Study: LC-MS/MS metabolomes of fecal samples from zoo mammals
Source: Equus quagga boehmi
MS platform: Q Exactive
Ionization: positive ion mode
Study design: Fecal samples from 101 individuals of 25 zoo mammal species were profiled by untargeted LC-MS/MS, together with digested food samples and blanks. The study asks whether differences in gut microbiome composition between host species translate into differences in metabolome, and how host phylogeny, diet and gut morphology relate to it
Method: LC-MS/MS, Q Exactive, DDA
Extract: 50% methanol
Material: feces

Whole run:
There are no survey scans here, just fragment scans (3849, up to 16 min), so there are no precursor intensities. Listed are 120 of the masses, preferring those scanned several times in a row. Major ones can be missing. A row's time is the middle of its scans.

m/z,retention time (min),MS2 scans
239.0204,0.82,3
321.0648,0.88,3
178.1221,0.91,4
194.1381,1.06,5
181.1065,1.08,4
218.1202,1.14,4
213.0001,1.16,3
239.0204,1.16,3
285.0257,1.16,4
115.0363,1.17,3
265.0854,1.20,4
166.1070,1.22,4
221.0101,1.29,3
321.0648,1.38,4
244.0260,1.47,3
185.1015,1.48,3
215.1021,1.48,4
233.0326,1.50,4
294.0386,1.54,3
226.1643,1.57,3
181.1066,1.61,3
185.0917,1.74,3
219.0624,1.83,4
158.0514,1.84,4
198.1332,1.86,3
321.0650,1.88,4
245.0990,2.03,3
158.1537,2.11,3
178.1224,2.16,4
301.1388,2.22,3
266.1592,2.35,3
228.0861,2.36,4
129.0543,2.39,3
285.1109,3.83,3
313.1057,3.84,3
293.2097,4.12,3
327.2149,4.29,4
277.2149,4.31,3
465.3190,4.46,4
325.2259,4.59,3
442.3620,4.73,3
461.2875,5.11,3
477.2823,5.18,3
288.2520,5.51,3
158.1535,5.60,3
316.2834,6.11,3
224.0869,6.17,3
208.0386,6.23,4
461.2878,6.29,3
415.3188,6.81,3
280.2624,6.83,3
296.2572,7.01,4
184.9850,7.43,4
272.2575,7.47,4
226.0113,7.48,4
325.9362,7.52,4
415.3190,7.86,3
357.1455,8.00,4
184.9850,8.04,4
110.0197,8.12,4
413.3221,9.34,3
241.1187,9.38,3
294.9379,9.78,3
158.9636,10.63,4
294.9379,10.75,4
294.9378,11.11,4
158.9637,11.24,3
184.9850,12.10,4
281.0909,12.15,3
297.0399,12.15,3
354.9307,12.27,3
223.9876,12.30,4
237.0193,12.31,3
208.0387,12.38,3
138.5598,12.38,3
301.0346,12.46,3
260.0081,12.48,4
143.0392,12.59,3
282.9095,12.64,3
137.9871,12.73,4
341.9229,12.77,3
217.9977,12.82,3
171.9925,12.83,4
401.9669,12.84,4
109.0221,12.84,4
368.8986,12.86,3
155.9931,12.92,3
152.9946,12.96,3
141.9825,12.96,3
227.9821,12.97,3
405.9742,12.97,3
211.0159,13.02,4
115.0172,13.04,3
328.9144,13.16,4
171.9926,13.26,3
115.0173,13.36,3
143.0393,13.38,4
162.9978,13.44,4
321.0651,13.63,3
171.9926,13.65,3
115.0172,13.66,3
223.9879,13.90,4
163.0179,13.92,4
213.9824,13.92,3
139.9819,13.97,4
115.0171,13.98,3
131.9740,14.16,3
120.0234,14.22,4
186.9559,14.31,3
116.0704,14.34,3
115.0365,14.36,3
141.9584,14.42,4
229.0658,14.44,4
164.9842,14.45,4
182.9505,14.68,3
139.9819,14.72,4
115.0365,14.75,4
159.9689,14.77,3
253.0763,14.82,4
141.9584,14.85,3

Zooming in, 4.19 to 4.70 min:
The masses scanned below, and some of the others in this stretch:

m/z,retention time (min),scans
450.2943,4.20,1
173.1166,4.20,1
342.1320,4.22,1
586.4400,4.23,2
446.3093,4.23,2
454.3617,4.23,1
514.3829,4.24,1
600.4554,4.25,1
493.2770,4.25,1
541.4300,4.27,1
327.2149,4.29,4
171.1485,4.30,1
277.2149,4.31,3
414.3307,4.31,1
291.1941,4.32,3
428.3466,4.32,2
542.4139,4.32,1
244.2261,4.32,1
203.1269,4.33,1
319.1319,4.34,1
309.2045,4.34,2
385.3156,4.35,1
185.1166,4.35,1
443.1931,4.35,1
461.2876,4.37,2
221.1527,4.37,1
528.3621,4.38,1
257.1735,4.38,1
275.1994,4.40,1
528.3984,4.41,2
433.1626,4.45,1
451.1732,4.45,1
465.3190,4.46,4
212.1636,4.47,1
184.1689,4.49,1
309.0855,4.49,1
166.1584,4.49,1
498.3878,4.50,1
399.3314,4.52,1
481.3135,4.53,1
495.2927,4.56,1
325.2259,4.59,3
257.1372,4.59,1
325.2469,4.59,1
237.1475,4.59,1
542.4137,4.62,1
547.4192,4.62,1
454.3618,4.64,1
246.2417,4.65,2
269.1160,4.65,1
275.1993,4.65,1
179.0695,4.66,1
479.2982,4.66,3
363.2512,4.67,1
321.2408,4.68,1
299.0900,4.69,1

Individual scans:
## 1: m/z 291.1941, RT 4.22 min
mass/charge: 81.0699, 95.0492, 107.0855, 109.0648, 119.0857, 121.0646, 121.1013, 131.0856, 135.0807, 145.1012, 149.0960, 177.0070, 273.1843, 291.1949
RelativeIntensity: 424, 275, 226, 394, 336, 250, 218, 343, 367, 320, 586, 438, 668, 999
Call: The ion is C18H27O3+.
Peak formulas, by exact mass:
- 291.1949 precursor
- 273.1843 C18H25O2+ (loss of H2O)
- 149.0960 C10H13O+
- 145.1012 C11H13+
- 135.0807 C9H11O+
- 131.0856 C10H11+
- 121.1013 C9H13+
- 121.0646 C8H9O+
- 119.0857 C9H11+
- 109.0648 C7H9O+
- 107.0855 C8H11+
- 95.0492 C6H7O+
- 81.0699 C6H9+

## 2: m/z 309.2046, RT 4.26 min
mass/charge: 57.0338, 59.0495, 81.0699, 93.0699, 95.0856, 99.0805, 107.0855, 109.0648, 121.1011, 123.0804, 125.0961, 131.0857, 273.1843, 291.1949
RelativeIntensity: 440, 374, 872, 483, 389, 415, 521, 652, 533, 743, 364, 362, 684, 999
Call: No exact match. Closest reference: FA 18:4;O ([M+H-H2O]+ 275.2006), shifted by +34.0055 (+H2O2). Ion formula C18H29O4+. The scaffold is a hypothesis.
Peak formulas, by exact mass:
- 291.1949 C18H27O3+ (loss of H2O)
- 131.0857 C10H11+
- 125.0961 C8H13O+
- 123.0804 C8H11O+
- 121.1011 C9H13+
- 109.0648 C7H9O+
- 107.0855 C8H11+
- 95.0856 C7H11+
- 93.0699 C7H9+
- 81.0699 C6H9+
- 57.0338 C3H5O+

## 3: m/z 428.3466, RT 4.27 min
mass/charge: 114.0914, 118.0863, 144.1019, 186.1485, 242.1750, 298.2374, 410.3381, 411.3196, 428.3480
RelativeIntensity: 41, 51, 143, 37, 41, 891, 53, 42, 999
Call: Tentative composition C23H46N3O4+.
Peak formulas, by exact mass:
- 428.3480 precursor
- 410.3381 C23H44N3O3+ (loss of H2O)
- 298.2374 C17H32NO3+
- 242.1750 C13H24NO3+
- 186.1485 C10H20NO2+
- 144.1019 C7H14NO2+
- 118.0863 C5H12NO2+
- 114.0914 C6H12NO+
Ranked candidates for C23H45N3O4 [M+H]+:
- CC(=O)NCCCCNCCCNC(=O)CCCCCCCCCCCCC(=O)O (in silico) 0.18
- not listed 0.82

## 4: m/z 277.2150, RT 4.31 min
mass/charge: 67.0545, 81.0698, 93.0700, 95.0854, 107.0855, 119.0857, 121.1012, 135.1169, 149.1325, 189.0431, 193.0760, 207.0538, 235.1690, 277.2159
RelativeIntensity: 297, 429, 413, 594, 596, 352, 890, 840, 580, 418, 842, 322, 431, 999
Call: The ion is C18H29O2+.
Peak formulas, by exact mass:
- 277.2159 precursor
- 235.1690 C15H23O2+ (loss of C3H6)
- 149.1325 C11H17+
- 135.1169 C10H15+
- 121.1012 C9H13+
- 119.0857 C9H11+
- 107.0855 C8H11+
- 95.0854 C7H11+
- 93.0700 C7H9+
- 81.0698 C6H9+
- 67.0545 C5H7+

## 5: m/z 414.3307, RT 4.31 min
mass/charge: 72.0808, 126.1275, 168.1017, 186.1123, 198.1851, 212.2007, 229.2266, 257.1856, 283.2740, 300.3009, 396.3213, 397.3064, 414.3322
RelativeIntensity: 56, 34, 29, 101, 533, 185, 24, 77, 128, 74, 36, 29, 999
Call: C22H44N3O4+; most likely C22H43N3O4 as [M+H]+. No structure assigned. Class: Fatty Acyls.
Peak formulas, by exact mass:
- 414.3322 precursor
- 397.3064 C22H41N2O4+ (loss of NH3)
- 396.3213 C22H42N3O3+ (loss of H2O)
- 300.3009 C17H38N3O+
- 283.2740 C17H35N2O+
- 257.1856 C13H25N2O3+
- 229.2266 C13H29N2O+
- 212.2007 C13H26NO+
- 198.1851 C12H24NO+
- 186.1123 C9H16NO3+
- 168.1017 C9H14NO2+
- 126.1275 C8H16N+
- 72.0808 C4H10N+

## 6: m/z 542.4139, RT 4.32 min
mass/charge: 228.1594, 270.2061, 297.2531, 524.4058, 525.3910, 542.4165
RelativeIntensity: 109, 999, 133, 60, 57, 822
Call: Tentative composition C29H56N3O6+.
Peak formulas, by exact mass:
- 542.4165 precursor
- 525.3910 C29H53N2O6+ (loss of NH3)
- 524.4058 C29H54N3O5+ (loss of H2O)
- 297.2531 C17H33N2O2+
- 270.2061 C15H28NO3+
- 228.1594 C12H22NO3+

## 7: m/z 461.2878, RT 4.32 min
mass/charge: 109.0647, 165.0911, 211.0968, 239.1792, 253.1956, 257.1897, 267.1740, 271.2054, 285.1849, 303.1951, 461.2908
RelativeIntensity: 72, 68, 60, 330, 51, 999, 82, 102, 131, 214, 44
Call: The ion is C27H41O6+. Class: Steroids and steroid derivatives.
Peak formulas, by exact mass:
- 461.2908 precursor
- 303.1951 C19H27O3+
- 285.1849 C19H25O2+
- 271.2054 C19H27O+
- 267.1740 C19H23O+
- 257.1897 C18H25O+
- 253.1956 C19H25+
- 239.1792 C18H23+
- 211.0968 C11H15O4+
- 165.0911 C10H13O2+
- 109.0647 C7H9O+

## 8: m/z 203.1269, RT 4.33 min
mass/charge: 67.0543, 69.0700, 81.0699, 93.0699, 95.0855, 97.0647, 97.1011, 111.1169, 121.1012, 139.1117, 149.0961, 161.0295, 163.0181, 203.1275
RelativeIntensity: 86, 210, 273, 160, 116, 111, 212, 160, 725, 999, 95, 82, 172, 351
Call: [M+H]+ of C10H18O4. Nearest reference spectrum Sebacic acid, O=C(O)CCCCCCCCC(=O)O; the fit is partial, so an isomer is as likely.
Peak formulas, by exact mass:
- 203.1275 precursor
- 149.0961 C10H13O+ (loss of 3 H2O)
- 139.1117 C9H15O+ (loss of CH2O2 + H2O)
- 121.1012 C9H13+
- 111.1169 C8H15+ (loss of C2H4O4)
- 97.1011 C7H13+
- 97.0647 C6H9O+
- 95.0855 C7H11+
- 93.0699 C7H9+
- 81.0699 C6H9+
- 69.0700 C5H9+
- 67.0543 C5H7+

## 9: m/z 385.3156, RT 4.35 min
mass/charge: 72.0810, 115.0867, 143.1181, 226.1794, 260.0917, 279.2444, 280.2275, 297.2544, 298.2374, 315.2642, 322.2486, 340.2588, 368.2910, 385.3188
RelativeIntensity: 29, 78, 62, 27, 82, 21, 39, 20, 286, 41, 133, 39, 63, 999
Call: Tentative composition C20H41N4O3+.
Peak formulas, by exact mass:
- 385.3188 precursor
- 368.2910 C20H38N3O3+ (loss of NH3)
- 340.2588 C18H34N3O3+ (loss of C2H7N)
- 322.2486 C18H32N3O2+
- 315.2642 C17H35N2O3+ (loss of C3H6N2)
- 298.2374 C17H32NO3+ (loss of C3H9N3)
- 297.2544 C17H33N2O2+ (loss of C3H8N2O)
- 280.2275 C17H30NO2+
- 226.1794 C13H24NO2+
- 143.1181 C7H15N2O+
- 115.0867 C5H11N2O+
- 72.0810 C4H10N+

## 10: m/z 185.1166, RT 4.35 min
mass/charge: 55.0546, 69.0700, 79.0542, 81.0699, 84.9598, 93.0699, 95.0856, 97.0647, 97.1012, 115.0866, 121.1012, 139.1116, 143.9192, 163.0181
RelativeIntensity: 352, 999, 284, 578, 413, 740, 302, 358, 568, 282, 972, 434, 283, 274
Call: Elutes with scan 8, and together they fit one molecule, C10H18O4, as [M+H]+ there and [M+H-H2O]+ here. So this ion is probably C10H17O3+.
Peak formulas, by exact mass:
- 139.1116 C9H15O+ (loss of CH2O2)
- 121.1012 C9H13+ (loss of CH2O2 + H2O)
- 97.1012 C7H13+ (loss of C3H4O3)
- 97.0647 C6H9O+ (loss of C4H8O2)
- 95.0856 C7H11+ (loss of C3H6O3)
- 93.0699 C7H9+ (loss of C3H8O3)
- 81.0699 C6H9+
- 79.0542 C6H7+
- 69.0700 C5H9+
- 55.0546 C4H7+

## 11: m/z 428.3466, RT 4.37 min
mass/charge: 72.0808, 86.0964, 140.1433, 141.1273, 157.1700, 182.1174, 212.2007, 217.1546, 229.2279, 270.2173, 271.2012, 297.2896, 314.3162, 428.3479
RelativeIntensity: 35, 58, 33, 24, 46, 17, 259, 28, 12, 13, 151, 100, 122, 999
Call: C23H46N3O4+; most likely C23H45N3O4 as [M+H]+. No structure assigned. Class: Fatty Acyls.
Peak formulas, by exact mass:
- 428.3479 precursor
- 314.3162 C18H40N3O+
- 297.2896 C18H37N2O+
- 271.2012 C14H27N2O3+
- 270.2173 C14H28N3O2+
- 229.2279 C13H29N2O+
- 217.1546 C10H21N2O3+
- 212.2007 C13H26NO+
- 182.1174 C10H16NO2+
- 157.1700 C9H21N2+
- 141.1273 C9H17O+
- 140.1433 C9H18N+
- 86.0964 C5H12N+
- 72.0808 C4H10N+
Ranked candidates for C23H45N3O4 [M+H]+:
- CCCCCCCCC(=O)NCCCCNCCCCCNC(=O)CCCC(=O)O (in silico) 0.19
- not listed 0.81

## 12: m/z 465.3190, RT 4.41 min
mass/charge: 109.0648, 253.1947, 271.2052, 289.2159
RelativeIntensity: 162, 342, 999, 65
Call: The ion is C27H45O6+.
Peak formulas, by exact mass:
- 289.2159 C19H29O2+
- 271.2052 C19H27O+
- 253.1947 C19H25+
- 109.0648 C7H9O+

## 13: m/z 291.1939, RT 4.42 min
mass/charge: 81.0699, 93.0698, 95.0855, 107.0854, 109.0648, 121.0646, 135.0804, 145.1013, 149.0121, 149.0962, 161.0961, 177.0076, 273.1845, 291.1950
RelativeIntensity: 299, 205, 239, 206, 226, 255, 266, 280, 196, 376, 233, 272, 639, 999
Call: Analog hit: FA 18:2;O3 | [M+H-2H2O]+ | delta -2.0157 | -H2. Ion formula C18H27O3+. The formula is firmer than the structure.
Peak formulas, by exact mass:
- 291.1950 precursor
- 273.1845 C18H25O2+ (loss of H2O)
- 161.0961 C11H13O+
- 149.0962 C10H13O+
- 145.1013 C11H13+
- 135.0804 C9H11O+
- 121.0646 C8H9O+
- 109.0648 C7H9O+
- 107.0854 C8H11+
- 95.0855 C7H11+
- 93.0698 C7H9+
- 81.0699 C6H9+

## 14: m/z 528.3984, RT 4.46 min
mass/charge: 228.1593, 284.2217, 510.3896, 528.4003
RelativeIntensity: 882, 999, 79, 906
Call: C28H54N3O6+; most likely C28H53N3O6 as [M+H]+. No structure assigned.
Peak formulas, by exact mass:
- 528.4003 precursor
- 510.3896 C28H52N3O5+ (loss of H2O)
- 284.2217 C16H30NO3+
- 228.1593 C12H22NO3+

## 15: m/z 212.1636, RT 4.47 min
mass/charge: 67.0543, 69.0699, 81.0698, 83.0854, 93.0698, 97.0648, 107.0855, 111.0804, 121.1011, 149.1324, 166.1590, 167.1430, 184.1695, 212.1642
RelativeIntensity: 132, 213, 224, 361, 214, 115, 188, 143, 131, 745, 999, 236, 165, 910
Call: The ion is C12H22NO2+.
Peak formulas, by exact mass:
- 212.1642 precursor
- 184.1695 C11H22NO+ (loss of CO)
- 167.1430 C11H19O+ (loss of CH3NO)
- 166.1590 C11H20N+ (loss of CH2O2)
- 149.1324 C11H17+ (loss of CH5NO2)
- 121.1011 C9H13+ (loss of C3H9NO2)
- 111.0804 C7H11O+
- 107.0855 C8H11+
- 97.0648 C6H9O+
- 93.0698 C7H9+
- 83.0854 C6H11+
- 81.0698 C6H9+
- 69.0699 C5H9+
- 67.0543 C5H7+

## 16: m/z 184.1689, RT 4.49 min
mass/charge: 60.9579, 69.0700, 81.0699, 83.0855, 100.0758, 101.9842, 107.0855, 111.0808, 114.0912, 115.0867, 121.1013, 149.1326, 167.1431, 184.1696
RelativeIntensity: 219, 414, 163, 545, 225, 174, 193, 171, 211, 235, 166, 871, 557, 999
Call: The ion is C11H22NO+.
Peak formulas, by exact mass:
- 184.1696 precursor
- 167.1431 C11H19O+ (loss of NH3)
- 149.1326 C11H17+ (loss of H2O + NH3)
- 121.1013 C9H13+
- 114.0912 C6H12NO+ (loss of C5H10)
- 111.0808 C7H11O+ (loss of C4H11N)
- 107.0855 C8H11+
- 100.0758 C5H10NO+ (loss of C6H12)
- 83.0855 C6H11+
- 81.0699 C6H9+
- 69.0700 C5H9+
Ranked candidates for C11H23NO2 [M+H-H2O]+:
- 3-hydroxyundecanamide, CCCCCCCCC(O)CC(N)=O 0.23
- not listed 0.77

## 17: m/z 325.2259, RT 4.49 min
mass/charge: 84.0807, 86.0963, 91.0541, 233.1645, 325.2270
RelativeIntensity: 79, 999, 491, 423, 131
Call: Putatively Denatonium (C21H29N2O, [M]+): c1cccc(C[N+](CC)(CC)CC(=O)Nc2c(C)cccc2C)c1.
Peak formulas, by exact mass:
- 325.2270 precursor
- 233.1645 C14H21N2O+ (loss of C7H8)
- 91.0541 C7H7+ benzyl/tropylium
- 86.0963 C5H12N+
- 84.0807 C5H10N+

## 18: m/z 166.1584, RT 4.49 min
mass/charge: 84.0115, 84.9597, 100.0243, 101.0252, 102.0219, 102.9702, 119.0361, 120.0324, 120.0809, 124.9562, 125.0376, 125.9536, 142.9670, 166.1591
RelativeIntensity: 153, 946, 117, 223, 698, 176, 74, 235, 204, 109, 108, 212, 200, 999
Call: Tentative composition C11H20N+. May be an in-source fragment. Much of the strong signal is not assigned to this ion.

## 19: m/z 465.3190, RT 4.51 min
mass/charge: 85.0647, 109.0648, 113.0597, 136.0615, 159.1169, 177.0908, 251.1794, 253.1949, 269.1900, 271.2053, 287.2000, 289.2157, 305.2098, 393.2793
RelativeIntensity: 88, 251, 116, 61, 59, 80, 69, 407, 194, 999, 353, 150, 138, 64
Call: The ion is C27H45O6+.
Peak formulas, by exact mass:
- 393.2793 C27H37O2+
- 305.2098 C19H29O3+
- 289.2157 C19H29O2+
- 287.2000 C19H27O2+
- 271.2053 C19H27O+
- 253.1949 C19H25+
- 251.1794 C19H23+
- 177.0908 C11H13O2+
- 159.1169 C12H15+
- 113.0597 C6H9O2+
- 109.0648 C7H9O+
- 85.0647 C5H9O+

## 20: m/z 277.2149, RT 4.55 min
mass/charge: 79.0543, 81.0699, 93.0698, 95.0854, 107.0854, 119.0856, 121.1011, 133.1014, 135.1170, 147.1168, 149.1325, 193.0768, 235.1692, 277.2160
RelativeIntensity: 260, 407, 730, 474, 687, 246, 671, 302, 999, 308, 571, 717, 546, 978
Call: The ion is C18H29O2+.
Peak formulas, by exact mass:
- 277.2160 precursor
- 235.1692 C15H23O2+ (loss of C3H6)
- 149.1325 C11H17+
- 147.1168 C11H15+
- 135.1170 C10H15+
- 133.1014 C10H13+
- 121.1011 C9H13+
- 119.0856 C9H11+
- 107.0854 C8H11+
- 95.0854 C7H11+
- 93.0698 C7H9+
- 81.0699 C6H9+
- 79.0543 C6H7+

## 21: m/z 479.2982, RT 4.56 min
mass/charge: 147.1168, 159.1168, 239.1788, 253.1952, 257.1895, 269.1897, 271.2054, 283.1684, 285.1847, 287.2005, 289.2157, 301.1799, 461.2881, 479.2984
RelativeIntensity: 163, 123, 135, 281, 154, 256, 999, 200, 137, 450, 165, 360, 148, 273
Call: The ion is C27H43O7+.
Peak formulas, by exact mass:
- 479.2984 precursor
- 461.2881 C27H41O6+ (loss of H2O)
- 301.1799 C19H25O3+
- 289.2157 C19H29O2+
- 287.2005 C19H27O2+
- 285.1847 C19H25O2+
- 271.2054 C19H27O+
- 269.1897 C19H25O+
- 257.1895 C18H25O+
- 253.1952 C19H25+
- 239.1788 C18H23+
- 159.1168 C12H15+
- 147.1168 C11H15+

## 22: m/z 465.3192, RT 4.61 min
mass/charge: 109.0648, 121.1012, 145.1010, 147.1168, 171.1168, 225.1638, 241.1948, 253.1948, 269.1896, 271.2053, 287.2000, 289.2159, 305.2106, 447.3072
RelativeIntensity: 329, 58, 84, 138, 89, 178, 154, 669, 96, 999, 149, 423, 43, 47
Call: The ion is C27H45O6+.
Peak formulas, by exact mass:
- 305.2106 C19H29O3+
- 289.2159 C19H29O2+
- 287.2000 C19H27O2+
- 271.2053 C19H27O+
- 253.1948 C19H25+
- 241.1948 C18H25+
- 225.1638 C17H21+
- 171.1168 C13H15+
- 147.1168 C11H15+
- 145.1010 C11H13+
- 121.1012 C9H13+
- 109.0648 C7H9O+

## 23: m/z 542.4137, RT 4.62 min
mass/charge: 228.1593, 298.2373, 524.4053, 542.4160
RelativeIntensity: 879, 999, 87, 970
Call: C29H56N3O6+; most likely C29H55N3O6 as [M+H]+. No structure assigned.
Peak formulas, by exact mass:
- 542.4160 precursor
- 524.4053 C29H54N3O5+ (loss of H2O)
- 298.2373 C17H32NO3+
- 228.1593 C12H22NO3+

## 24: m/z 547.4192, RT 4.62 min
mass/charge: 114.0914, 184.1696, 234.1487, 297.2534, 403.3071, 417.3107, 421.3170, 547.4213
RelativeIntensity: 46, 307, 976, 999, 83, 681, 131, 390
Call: Candidate ion formulas, none certain: C31H55N4O4+ 0.21.

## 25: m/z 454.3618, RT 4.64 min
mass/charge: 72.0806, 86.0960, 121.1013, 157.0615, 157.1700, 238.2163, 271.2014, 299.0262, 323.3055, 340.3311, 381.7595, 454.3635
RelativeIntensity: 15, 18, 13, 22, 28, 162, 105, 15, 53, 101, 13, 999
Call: Tentative composition C25H48N3O4+.
Peak formulas, by exact mass:
- 454.3635 precursor
- 340.3311 C20H42N3O+
- 323.3055 C20H39N2O+
- 271.2014 C14H27N2O3+
- 238.2163 C15H28NO+
- 157.1700 C9H21N2+
- 157.0615 C6H9N2O3+
- 121.1013 C9H13+
- 86.0960 C5H12N+
- 72.0806 C4H10N+

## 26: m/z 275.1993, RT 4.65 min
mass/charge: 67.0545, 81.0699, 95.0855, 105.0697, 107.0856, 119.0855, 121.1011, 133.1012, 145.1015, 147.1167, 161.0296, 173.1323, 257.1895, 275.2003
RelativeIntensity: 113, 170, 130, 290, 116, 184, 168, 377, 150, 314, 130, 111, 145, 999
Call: The ion is C18H27O2+. Class: Fatty Acyls.
Peak formulas, by exact mass:
- 275.2003 precursor
- 257.1895 C18H25O+ (loss of H2O)
- 173.1323 C13H17+
- 147.1167 C11H15+
- 145.1015 C11H13+
- 133.1012 C10H13+
- 121.1011 C9H13+
- 119.0855 C9H11+
- 107.0856 C8H11+
- 105.0697 C8H9+
- 95.0855 C7H11+
- 81.0699 C6H9+
- 67.0545 C5H7+

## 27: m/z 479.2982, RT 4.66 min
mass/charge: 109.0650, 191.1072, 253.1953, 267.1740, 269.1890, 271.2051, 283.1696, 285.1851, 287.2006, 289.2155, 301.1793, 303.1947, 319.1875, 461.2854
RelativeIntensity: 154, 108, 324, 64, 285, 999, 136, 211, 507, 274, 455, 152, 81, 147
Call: The ion is C27H43O7+.
Peak formulas, by exact mass:
- 303.1947 C19H27O3+
- 301.1793 C19H25O3+
- 289.2155 C19H29O2+
- 287.2006 C19H27O2+
- 285.1851 C19H25O2+
- 271.2051 C19H27O+
- 269.1890 C19H25O+
- 253.1953 C19H25+
- 191.1072 C12H15O2+
- 109.0650 C7H9O+

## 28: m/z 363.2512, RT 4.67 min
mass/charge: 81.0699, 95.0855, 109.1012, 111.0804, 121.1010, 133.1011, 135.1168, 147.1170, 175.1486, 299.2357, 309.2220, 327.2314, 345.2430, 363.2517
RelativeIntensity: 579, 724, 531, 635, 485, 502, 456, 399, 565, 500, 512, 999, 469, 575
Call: The ion is C22H35O4+.
Peak formulas, by exact mass:
- 363.2517 precursor
- 345.2430 C22H33O3+ (loss of H2O)
- 327.2314 C22H31O2+ (loss of 2 H2O)
- 309.2220 C22H29O+ (loss of 3 H2O)
- 299.2357 C21H31O+ (loss of CH2O2 + H2O)
- 175.1486 C13H19+
- 147.1170 C11H15+
- 135.1168 C10H15+
- 133.1011 C10H13+
- 121.1010 C9H13+
- 111.0804 C7H11O+
- 109.1012 C8H13+
- 95.0855 C7H11+
- 81.0699 C6H9+

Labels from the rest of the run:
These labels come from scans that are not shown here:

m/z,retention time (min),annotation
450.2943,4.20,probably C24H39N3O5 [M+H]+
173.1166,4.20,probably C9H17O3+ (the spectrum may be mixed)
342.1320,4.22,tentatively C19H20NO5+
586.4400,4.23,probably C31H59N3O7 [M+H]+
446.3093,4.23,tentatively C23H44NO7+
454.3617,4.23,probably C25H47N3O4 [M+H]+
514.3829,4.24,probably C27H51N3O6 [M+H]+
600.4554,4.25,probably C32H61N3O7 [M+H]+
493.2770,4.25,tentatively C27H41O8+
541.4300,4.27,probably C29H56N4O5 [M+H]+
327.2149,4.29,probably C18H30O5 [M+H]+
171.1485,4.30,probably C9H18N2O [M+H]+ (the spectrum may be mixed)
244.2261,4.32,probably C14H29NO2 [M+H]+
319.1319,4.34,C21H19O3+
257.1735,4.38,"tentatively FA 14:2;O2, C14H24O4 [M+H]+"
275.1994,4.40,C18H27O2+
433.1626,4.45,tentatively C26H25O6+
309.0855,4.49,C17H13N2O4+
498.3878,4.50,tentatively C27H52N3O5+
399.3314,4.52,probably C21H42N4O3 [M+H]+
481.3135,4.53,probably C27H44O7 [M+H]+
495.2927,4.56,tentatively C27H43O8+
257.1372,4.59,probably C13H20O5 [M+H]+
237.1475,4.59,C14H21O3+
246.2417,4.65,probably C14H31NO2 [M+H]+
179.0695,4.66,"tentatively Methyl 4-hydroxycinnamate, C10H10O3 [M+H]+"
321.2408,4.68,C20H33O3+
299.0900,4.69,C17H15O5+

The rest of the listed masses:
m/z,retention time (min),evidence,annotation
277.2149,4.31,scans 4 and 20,C18H29O2+
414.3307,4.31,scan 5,probably C22H43N3O4 [M+H]+
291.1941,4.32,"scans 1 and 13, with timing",probably [M+H-2H2O]+ of the molecule that gives 327.2149 (C18H30O5)
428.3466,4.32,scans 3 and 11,probably C23H45N3O4 [M+H]+
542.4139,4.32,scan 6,tentatively C29H56N3O6+
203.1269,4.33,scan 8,"tentatively Sebacic acid or an isomer, C10H18O4 [M+H]+"
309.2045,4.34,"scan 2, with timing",probably [M+H-H2O]+ of the molecule that gives 327.2149 (C18H30O5)
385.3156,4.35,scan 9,tentatively C20H41N4O3+
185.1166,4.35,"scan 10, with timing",probably [M+H-H2O]+ of the molecule that gives 203.1269 (tentatively Sebacic acid or an isomer)
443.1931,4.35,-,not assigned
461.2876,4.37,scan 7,C27H41O6+
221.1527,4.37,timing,probably [M+H-2H2O]+ of the molecule that gives 257.1735 (tentatively FA 14:2;O2)
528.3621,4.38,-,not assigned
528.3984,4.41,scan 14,probably C28H53N3O6 [M+H]+
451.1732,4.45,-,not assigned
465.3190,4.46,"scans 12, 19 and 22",C27H45O6+
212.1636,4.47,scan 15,C12H22NO2+
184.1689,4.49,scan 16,C11H22NO+
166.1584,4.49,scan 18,tentatively C11H20N+ (the spectrum may be mixed)
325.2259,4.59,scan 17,"putatively Denatonium, C21H29N2O [M]+, usually a lab contaminant"
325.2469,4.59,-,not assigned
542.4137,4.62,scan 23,probably C29H55N3O6 [M+H]+
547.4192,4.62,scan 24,not assigned
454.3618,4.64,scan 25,tentatively C25H48N3O4+
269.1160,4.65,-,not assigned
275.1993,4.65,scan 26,C18H27O2+
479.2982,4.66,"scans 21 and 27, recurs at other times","C27H43O7+ (perhaps background, or a peak's tail)"
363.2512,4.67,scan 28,C22H35O4+

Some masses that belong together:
- At 4.29 min, 3 masses probably come from one molecule, C18H30O5: 327.2149 [M+H]+, 309.2045 [M+H-H2O]+ and 291.1941 [M+H-2H2O]+.
- At 4.33 min, 2 masses probably come from one molecule, tentatively Sebacic acid or an isomer (C10H18O4): 203.1269 [M+H]+ and 185.1166 [M+H-H2O]+.
- At 4.38 min, 2 masses probably come from one molecule, tentatively FA 14:2;O2 (C14H24O4): 257.1735 [M+H]+ and 221.1527 [M+H-2H2O]+.